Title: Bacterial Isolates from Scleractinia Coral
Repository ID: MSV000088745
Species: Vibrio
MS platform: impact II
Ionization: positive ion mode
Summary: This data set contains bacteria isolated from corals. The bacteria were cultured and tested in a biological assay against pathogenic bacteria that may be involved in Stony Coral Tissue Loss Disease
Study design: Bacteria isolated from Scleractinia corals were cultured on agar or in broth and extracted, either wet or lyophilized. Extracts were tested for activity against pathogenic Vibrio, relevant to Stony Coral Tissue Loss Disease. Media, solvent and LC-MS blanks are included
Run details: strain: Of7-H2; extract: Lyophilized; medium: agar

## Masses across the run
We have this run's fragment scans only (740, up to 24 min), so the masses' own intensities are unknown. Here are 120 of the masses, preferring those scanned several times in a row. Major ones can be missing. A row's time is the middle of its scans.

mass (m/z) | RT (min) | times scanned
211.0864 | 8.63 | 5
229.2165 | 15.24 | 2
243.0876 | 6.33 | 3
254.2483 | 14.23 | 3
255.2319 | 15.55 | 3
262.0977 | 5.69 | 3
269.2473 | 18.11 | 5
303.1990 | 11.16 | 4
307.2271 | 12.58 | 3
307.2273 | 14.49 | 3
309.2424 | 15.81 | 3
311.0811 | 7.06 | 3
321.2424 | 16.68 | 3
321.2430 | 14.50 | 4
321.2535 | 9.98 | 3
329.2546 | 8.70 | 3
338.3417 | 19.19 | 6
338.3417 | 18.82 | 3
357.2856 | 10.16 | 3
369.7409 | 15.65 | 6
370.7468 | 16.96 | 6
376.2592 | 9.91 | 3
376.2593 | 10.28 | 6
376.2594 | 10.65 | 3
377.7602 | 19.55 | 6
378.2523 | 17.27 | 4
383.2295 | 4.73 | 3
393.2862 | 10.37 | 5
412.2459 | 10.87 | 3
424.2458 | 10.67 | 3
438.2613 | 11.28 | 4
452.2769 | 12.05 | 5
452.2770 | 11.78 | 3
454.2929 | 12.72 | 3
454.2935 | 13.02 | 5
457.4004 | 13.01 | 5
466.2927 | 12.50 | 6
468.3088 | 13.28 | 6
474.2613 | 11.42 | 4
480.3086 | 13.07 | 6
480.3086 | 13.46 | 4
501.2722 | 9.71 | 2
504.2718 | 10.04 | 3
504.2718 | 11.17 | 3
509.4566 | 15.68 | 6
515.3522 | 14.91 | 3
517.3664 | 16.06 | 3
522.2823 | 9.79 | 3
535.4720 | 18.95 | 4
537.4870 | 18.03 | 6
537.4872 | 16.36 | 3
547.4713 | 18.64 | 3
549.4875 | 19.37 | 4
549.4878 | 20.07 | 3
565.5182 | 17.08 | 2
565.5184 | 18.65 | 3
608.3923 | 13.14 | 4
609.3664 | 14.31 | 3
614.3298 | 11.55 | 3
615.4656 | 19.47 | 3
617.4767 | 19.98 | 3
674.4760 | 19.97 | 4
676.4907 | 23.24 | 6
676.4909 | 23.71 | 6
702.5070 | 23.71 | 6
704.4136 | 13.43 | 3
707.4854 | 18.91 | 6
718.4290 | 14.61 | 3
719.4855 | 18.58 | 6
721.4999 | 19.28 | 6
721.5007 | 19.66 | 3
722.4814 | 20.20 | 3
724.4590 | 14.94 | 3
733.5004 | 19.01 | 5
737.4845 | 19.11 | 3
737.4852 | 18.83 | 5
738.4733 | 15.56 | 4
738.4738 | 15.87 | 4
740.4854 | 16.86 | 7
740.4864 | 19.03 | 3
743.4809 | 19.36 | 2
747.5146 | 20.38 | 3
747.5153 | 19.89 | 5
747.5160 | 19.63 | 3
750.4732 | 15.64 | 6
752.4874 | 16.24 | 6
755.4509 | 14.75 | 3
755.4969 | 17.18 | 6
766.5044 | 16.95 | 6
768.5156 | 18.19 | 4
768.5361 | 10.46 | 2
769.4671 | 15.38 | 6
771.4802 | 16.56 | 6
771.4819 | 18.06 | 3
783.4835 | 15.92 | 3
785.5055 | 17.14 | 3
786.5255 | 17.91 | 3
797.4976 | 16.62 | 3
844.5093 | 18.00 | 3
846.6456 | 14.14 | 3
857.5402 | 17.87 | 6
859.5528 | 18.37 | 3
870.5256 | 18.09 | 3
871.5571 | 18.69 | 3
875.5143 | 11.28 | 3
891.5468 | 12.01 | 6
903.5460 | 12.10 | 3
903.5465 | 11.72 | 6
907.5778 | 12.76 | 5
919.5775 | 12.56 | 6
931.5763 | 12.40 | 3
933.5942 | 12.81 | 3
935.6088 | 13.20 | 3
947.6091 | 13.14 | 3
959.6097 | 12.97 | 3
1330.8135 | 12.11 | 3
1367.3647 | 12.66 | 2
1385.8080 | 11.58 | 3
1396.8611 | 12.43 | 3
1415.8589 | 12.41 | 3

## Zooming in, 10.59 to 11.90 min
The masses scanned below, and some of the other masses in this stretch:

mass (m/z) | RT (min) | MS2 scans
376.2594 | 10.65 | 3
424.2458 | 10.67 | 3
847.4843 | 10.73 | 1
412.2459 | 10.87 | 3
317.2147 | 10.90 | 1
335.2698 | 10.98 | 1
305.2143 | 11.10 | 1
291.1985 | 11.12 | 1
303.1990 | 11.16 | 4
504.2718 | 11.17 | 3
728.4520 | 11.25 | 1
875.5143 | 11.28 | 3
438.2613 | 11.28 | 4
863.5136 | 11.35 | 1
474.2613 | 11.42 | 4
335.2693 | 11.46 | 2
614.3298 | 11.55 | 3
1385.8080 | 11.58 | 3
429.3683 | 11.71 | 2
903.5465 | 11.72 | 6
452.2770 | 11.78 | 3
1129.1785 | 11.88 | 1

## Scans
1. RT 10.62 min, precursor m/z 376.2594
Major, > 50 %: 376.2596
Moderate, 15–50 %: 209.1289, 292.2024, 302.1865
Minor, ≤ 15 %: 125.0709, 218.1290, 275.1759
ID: Peaks explained: 302.1865 C17H24N3O2+, 292.2024 C16H26N3O2+, 275.1759 C16H23N2O2+, 218.1290 C12H16N3O+, 209.1289 C11H17N2O2+, 125.0709 C6H9N2O+. [M+H]+ of C21H33N3O3; best candidate, uncertain: CC(C)(C)C(=O)Nc1cc(NC(=O)C(C)(C)C)cc(NC(=O)C(C)(C)C)c1. Estimated probability 0.68. Class: Benzene and substituted derivatives.
Candidates for C21H33N3O3 [M+H]+, with the chance of each:
CC(C)(C)C(=O)Nc1cc(NC(=O)C(C)(C)C)cc(NC(=O)C(C)(C)C)c1 (0.68)
not listed (0.32)

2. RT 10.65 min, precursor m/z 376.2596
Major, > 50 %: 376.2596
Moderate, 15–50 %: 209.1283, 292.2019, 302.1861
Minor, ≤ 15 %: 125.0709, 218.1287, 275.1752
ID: Fragment formulas: 292.2019 C16H26N3O2+, 209.1283 C11H17N2O2+. [M+H]+ of C21H33N3O3; best candidate, uncertain: CC(C)(C)C(=O)Nc1cc(NC(=O)C(C)(C)C)cc(NC(=O)C(C)(C)C)c1. Estimated probability 0.68. Class: Benzene and substituted derivatives.
Candidates for C21H33N3O3 [M+H]+, with the chance of each:
CC(C)(C)C(=O)Nc1cc(NC(=O)C(C)(C)C)cc(NC(=O)C(C)(C)C)c1 (0.68)
not listed (0.32)

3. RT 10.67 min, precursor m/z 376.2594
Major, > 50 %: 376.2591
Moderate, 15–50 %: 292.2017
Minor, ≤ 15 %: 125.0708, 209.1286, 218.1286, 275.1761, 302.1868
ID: Assigned product ions: 302.1868 C17H24N3O2+, 292.2017 C16H26N3O2+, 275.1761 C16H23N2O2+, 218.1286 C12H16N3O+, 209.1286 C11H17N2O2+, 125.0708 C6H9N2O+. [M+H]+ of C21H33N3O3; best candidate, uncertain: CC(C)(C)C(=O)Nc1cc(NC(=O)C(C)(C)C)cc(NC(=O)C(C)(C)C)c1. Estimated probability 0.68. Class: Benzene and substituted derivatives.
Candidates for C21H33N3O3 [M+H]+, with the chance of each:
CC(C)(C)C(=O)Nc1cc(NC(=O)C(C)(C)C)cc(NC(=O)C(C)(C)C)c1 (0.68)
not listed (0.32)

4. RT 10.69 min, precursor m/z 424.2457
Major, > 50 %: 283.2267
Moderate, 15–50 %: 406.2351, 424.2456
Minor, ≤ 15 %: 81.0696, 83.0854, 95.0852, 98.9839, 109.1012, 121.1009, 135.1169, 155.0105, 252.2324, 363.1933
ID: Peaks explained: 406.2351 C19H37NO6P+, 283.2267 C17H31O3+, 252.2324 C16H30NO+, 83.0854 C6H11+. Level 3: LPE 14:1 | C19H38NO7P | [M+H]+. The chain is known only by its carbons and double bonds.

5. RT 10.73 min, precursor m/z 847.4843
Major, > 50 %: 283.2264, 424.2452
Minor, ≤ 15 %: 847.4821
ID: Comes out with scan 4, and the two masses fit one molecule, C19H38NO7P, as [M+H]+ there and [2M+H]+ here. Tentatively the lipid LPE 14:1 (C19H38NO7P, [2M+H]+). This ion alone may not settle the call. Estimated probability 0.51.

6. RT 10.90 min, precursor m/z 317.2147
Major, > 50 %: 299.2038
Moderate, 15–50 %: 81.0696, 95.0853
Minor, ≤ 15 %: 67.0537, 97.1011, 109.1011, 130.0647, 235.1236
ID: Neutral losses: H2O to 299.2038. Tentative formulas, best first: C17H33O3S+, score 0.62. The first would be C17H32O3S as [M+H]+. Assuming C17H33O3S+: peaks explained: 299.2038 C17H31O2S+, 109.1011 C8H13+, 95.0853 C7H11+, 81.0696 C6H9+.

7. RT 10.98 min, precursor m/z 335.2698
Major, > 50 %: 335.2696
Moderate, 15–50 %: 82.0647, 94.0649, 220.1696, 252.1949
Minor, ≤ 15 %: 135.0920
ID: Peaks explained: 220.1696 C14H22NO+, 94.0649 C6H8N+, 82.0647 C5H8N+. Ion formula probably C20H35N2O2+. Estimated probability 0.79.

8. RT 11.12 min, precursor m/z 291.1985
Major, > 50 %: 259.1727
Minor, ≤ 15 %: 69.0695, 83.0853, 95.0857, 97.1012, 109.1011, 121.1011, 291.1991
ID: Neutral losses: CH4O to 259.1727. Tentative formulas, best first: C15H31O3S+, score 0.77. The first would be C15H30O3S as [M+H]+. Assuming C15H31O3S+: fragments: 259.1727 C14H27O2S+, 109.1011 C8H13+, 97.1012 C7H13+, 95.0857 C7H11+, 83.0853 C6H11+, 69.0695 C5H9+.

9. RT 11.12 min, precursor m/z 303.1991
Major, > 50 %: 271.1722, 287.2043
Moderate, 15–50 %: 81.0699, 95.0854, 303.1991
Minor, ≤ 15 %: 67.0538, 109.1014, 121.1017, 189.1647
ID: Neutral losses: CH4O to 271.1722. Tentative formulas, best first: C16H31O3S+, score 0.60. Assuming C16H31O3S+: fragments: 271.1722 C15H27O2S+, 95.0854 C7H11+.

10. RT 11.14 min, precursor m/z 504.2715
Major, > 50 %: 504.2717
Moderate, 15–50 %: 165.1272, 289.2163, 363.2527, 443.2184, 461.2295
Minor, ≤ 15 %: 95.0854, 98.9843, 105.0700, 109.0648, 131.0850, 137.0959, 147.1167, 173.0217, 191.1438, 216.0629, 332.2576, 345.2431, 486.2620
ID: Neutral losses: H2O to 486.2620, C2H8NO4P to 363.2527. Fragments: 461.2295 C22H38O8P+, 363.2527 C22H35O4+, 289.2163 C19H29O2+. Likely formula C24H42NO8P ([M+H]+, ion C24H43NO8P+). Estimated probability 0.84.

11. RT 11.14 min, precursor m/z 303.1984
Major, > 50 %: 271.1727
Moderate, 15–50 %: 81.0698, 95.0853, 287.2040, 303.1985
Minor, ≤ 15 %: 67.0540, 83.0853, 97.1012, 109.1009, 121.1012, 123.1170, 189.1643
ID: Neutral losses: CH4O to 271.1727. Tentative formulas, best first: C16H31O3S+, score 0.84. Assuming C16H31O3S+: assigned product ions: 271.1727 C15H27O2S+, 121.1012 C9H13+, 109.1009 C8H13+, 95.0853 C7H11+, 83.0853 C6H11+, 81.0698 C6H9+.

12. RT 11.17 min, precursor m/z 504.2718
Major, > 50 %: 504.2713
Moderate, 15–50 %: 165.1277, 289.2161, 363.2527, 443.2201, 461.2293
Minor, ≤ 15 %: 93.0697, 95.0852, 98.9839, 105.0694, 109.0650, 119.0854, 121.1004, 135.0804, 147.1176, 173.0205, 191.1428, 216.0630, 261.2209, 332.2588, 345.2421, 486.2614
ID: Neutral losses: H2O to 486.2614, C2H8NO4P to 363.2527. Likely formula C24H42NO8P ([M+H]+, ion C24H43NO8P+). Estimated probability 0.85. Class: Glycerophospholipids.

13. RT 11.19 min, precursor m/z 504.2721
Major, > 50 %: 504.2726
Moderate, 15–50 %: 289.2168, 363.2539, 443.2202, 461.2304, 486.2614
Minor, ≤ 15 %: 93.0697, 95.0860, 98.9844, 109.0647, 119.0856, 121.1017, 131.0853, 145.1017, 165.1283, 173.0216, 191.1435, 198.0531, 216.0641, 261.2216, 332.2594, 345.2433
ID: Neutral losses: H2O to 486.2614, C2H8NO4P to 363.2539. Peaks explained: 461.2304 C22H38O8P+, 363.2539 C22H35O4+. Likely formula C24H42NO8P ([M+H]+, ion C24H43NO8P+). Estimated probability 0.85. Class: Glycerophospholipids.

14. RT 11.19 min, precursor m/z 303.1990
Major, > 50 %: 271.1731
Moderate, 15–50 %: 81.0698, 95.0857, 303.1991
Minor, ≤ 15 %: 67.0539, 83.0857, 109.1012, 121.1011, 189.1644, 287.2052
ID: Neutral losses: CH4O to 271.1731. Fragments with one fitting formula: 109.1012 C8H13+, 95.0857 C7H11+, 83.0857 C6H11+, 81.0698 C6H9+, 67.0539 C5H7+. Tentative formulas, best first: C16H31O3S+, score 0.54.

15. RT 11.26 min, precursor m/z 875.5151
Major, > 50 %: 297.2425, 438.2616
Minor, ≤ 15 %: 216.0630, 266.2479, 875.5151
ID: Assigned product ions: 438.2616 C20H41NO7P+, 297.2425 C18H33O3+, 266.2479 C17H32NO+, 216.0630 C5H15NO6P+. Ion formula probably C40H81N2O14P2+. Estimated probability 0.85. Class: Glycerophospholipids.

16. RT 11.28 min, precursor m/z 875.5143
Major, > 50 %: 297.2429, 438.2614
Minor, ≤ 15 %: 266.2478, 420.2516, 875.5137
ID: Assigned ions: 438.2614 C20H41NO7P+, 297.2429 C18H33O3+. Ion formula probably C40H81N2O14P2+. Estimated probability 0.85. Class: Glycerophospholipids.

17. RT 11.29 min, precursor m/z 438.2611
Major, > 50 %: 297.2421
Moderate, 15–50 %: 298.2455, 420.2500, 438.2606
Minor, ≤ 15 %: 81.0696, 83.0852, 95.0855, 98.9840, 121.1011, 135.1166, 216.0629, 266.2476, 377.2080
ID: Fragments: 420.2500 C20H39NO6P+, 377.2080 C18H34O6P+, 297.2421 C18H33O3+, 266.2476 C17H32NO+, 121.1011 C9H13+, 83.0852 C6H11+. Fragments are those of a lysophosphatidylethanolamine. Mass fits LPE 15:1, C20H40NO7P, as [M+H]+.

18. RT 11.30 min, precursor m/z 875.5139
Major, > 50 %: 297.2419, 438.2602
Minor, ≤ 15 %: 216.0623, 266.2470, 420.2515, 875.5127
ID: Appears at about the same time as scan 17, and the two masses fit one molecule, C20H40NO7P, as [M+H]+ there and [2M+H]+ here. The ion is then C40H81N2O14P2+.

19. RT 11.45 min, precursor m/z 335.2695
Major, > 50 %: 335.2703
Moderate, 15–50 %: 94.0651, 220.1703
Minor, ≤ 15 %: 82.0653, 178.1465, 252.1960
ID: Assigned ions: 252.1960 C15H26NO2+, 220.1703 C14H22NO+, 94.0651 C6H8N+. Ion formula probably C20H35N2O2+. Estimated probability 0.79.

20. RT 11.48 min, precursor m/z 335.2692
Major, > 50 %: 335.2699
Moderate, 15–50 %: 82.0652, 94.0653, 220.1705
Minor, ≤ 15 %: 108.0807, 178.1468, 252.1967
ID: Ion formula probably C20H35N2O2+. Estimated probability 0.79.

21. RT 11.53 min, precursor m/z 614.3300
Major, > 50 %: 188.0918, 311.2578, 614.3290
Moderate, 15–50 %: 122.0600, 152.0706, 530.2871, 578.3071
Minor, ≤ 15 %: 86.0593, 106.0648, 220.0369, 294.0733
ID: Neutral losses: 2 H2O to 578.3071. Likely formula C27H52NO12P ([M+H]+, ion C27H53NO12P+). Estimated probability 0.90. Class: Glycerophospholipids.
Candidates for C27H52NO12P [M+H]+, with the chance of each:
CCCCCCC=CCCCCCCCC(=O)OCC(O)COP(=O)(O)OCCNCC1(O)OCC(O)C(O)C1O (in silico) (0.13)
CCCCCCC=CCCCCCCCC(=O)OC(CO)COP(=O)(O)OCCNCC1(O)OCC(O)C(O)C1O (in silico) (0.06)
not listed (0.81)

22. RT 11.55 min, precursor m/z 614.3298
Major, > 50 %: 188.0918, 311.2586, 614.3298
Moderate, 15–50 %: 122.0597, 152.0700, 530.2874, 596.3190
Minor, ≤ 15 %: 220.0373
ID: Neutral losses: H2O to 596.3190. Assigned product ions: 311.2586 C19H35O3+, 188.0918 C8H14NO4+. Likely formula C27H52NO12P ([M+H]+, ion C27H53NO12P+). Estimated probability 0.88. Class: Glycerophospholipids.
Candidates for C27H52NO12P [M+H]+, with the chance of each:
CCCCCCC=CCCCCCCCC(=O)OCC(O)COP(=O)(O)OCCNCC1(O)OCC(O)C(O)C1O (in silico) (0.13)
CCCCCCC=CCCCCCCCC(=O)OC(CO)COP(=O)(O)OCCNCC1(O)OCC(O)C(O)C1O (in silico) (0.06)
not listed (0.81)

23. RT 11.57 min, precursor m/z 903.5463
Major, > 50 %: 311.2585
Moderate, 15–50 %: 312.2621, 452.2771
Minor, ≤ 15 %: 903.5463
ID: Assigned ions: 452.2771 C21H43NO7P+, 311.2585 C19H35O3+. Ion formula probably C42H85N2O14P2+. Estimated probability 0.82. Class: Glycerophospholipids.

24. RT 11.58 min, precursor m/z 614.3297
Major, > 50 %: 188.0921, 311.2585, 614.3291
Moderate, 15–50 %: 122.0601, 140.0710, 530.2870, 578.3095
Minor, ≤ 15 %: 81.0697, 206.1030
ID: Neutral losses: 2 H2O to 578.3095. Assigned product ions: 578.3095 C27H49NO10P+, 530.2870 C26H45NO8P+, 311.2585 C19H35O3+, 188.0921 C8H14NO4+, 140.0710 C7H10NO2+, 122.0601 C7H8NO+. Likely formula C27H52NO12P ([M+H]+, ion C27H53NO12P+). Estimated probability 0.89. Class: Glycerophospholipids.
Candidates for C27H52NO12P [M+H]+, with the chance of each:
CCCCCCC=CCCCCCCCC(=O)OCC(O)COP(=O)(O)OCCNCC1(O)OCC(O)C(O)C1O (in silico) (0.13)
CCCCCCC=CCCCCCCCC(=O)OC(CO)COP(=O)(O)OCCNCC1(O)OCC(O)C(O)C1O (in silico) (0.06)
not listed (0.81)

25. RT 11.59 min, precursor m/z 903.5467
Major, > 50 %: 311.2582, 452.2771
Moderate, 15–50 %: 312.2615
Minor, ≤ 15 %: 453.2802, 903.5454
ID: Assigned ions: 452.2771 C21H43NO7P+, 311.2582 C19H35O3+. Ion formula probably C42H85N2O14P2+. Estimated probability 0.82.

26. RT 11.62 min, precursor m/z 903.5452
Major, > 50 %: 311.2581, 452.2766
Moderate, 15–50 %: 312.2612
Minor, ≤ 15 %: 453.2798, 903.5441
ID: Fragment formulas: 452.2766 C21H43NO7P+, 311.2581 C19H35O3+. Ion formula probably C42H85N2O14P2+. Estimated probability 0.82. Class: Glycerophospholipids.

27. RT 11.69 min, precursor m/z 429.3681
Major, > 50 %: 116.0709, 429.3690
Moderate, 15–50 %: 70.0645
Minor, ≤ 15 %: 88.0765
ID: Fragment formulas: 116.0709 C5H10NO2+, 88.0765 C4H10NO+, 70.0645 C4H8N+. Likely formula C24H48N2O4 ([M+H]+, ion C24H49N2O4+). Estimated probability 0.72.
Candidates for C24H48N2O4 [M+H]+, with the chance of each:
CCCCCCCCCCCCCCCCC(O)CC(=O)NC(CCCN)C(=O)O (in silico) (0.13)
CCCCCCCCCCCCCCCCOC(=O)CN(C)CCN(C)CC(=O)O (0.03)
not listed (0.84)

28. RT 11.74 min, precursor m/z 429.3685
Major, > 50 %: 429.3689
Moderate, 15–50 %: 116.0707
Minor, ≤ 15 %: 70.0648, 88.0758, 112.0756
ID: Fragments: 116.0707 C5H10NO2+, 112.0756 C6H10NO+, 70.0648 C4H8N+. Likely formula C24H48N2O4 ([M+H]+, ion C24H49N2O4+). Estimated probability 0.73.
Candidates for C24H48N2O4 [M+H]+, with the chance of each:
CCCCCCCCCCCCCCCCC(O)CC(=O)NC(CCCN)C(=O)O (in silico) (0.13)
CCCCCCCCCCCCCCCCOC(=O)CN(C)CCN(C)CC(=O)O (0.03)
not listed (0.84)

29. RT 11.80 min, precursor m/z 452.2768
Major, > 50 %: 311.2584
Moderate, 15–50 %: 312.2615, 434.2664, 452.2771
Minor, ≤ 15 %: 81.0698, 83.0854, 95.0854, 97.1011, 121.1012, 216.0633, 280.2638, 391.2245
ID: lysophosphatidylethanolamine; LPE 16:1; C21H42NO7P; [M+H]+.

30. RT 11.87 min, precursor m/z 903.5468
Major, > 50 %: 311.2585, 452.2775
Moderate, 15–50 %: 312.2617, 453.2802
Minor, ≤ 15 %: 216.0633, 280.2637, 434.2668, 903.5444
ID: Elutes with scan 29, and together they fit one molecule, C21H42NO7P, as [M+H]+ there and [2M+H]+ here. The ion is then C42H85N2O14P2+.

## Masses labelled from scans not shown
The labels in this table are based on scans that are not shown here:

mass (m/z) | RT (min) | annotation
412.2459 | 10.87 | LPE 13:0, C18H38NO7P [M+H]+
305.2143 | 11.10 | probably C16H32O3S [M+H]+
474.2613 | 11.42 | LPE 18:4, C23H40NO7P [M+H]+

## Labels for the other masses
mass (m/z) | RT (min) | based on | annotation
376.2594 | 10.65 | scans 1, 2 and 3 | tentatively CC(C)(C)C(=O)Nc1cc(NC(=O)C(C)(C)C)cc(NC(=O)C(C)(C)C)c1, C21H33N3O3 [M+H]+, usually a lab contaminant
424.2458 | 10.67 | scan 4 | LPE 14:1, C19H38NO7P [M+H]+
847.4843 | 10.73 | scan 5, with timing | probably [2M+H]+ of the molecule that gives 424.2458 (LPE 14:1)
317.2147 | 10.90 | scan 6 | not assigned
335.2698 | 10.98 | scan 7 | tentatively C20H35N2O2+
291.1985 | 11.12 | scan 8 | not assigned
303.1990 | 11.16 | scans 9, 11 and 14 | not assigned
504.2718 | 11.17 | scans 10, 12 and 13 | probably C24H42NO8P [M+H]+
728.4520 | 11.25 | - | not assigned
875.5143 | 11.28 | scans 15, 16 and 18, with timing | probably [2M+H]+ of the molecule that gives 438.2613 (LPE 15:1)
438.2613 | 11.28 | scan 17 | LPE 15:1, C20H40NO7P [M+H]+
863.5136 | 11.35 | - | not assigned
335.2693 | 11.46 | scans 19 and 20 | tentatively C20H35N2O2+
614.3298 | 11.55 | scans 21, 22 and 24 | probably C27H52NO12P [M+H]+
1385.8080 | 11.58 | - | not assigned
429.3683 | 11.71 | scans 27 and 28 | probably C24H48N2O4 [M+H]+
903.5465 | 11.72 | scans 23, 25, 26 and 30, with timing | probably [2M+H]+ of the molecule that gives 452.2770 (LPE 16:1)
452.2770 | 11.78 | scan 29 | LPE 16:1, C21H42NO7P [M+H]+
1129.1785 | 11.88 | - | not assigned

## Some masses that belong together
- At 10.67 min, 2 masses probably come from one molecule, LPE 14:1 (C19H38NO7P): 424.2458 [M+H]+ and 847.4843 [2M+H]+.
- At 11.28 min, 2 masses probably come from one molecule, LPE 15:1 (C20H40NO7P): 438.2613 [M+H]+ and 875.5143 [2M+H]+.
- At 11.78 min, 2 masses probably come from one molecule, LPE 16:1 (C21H42NO7P): 452.2770 [M+H]+ and 903.5465 [2M+H]+.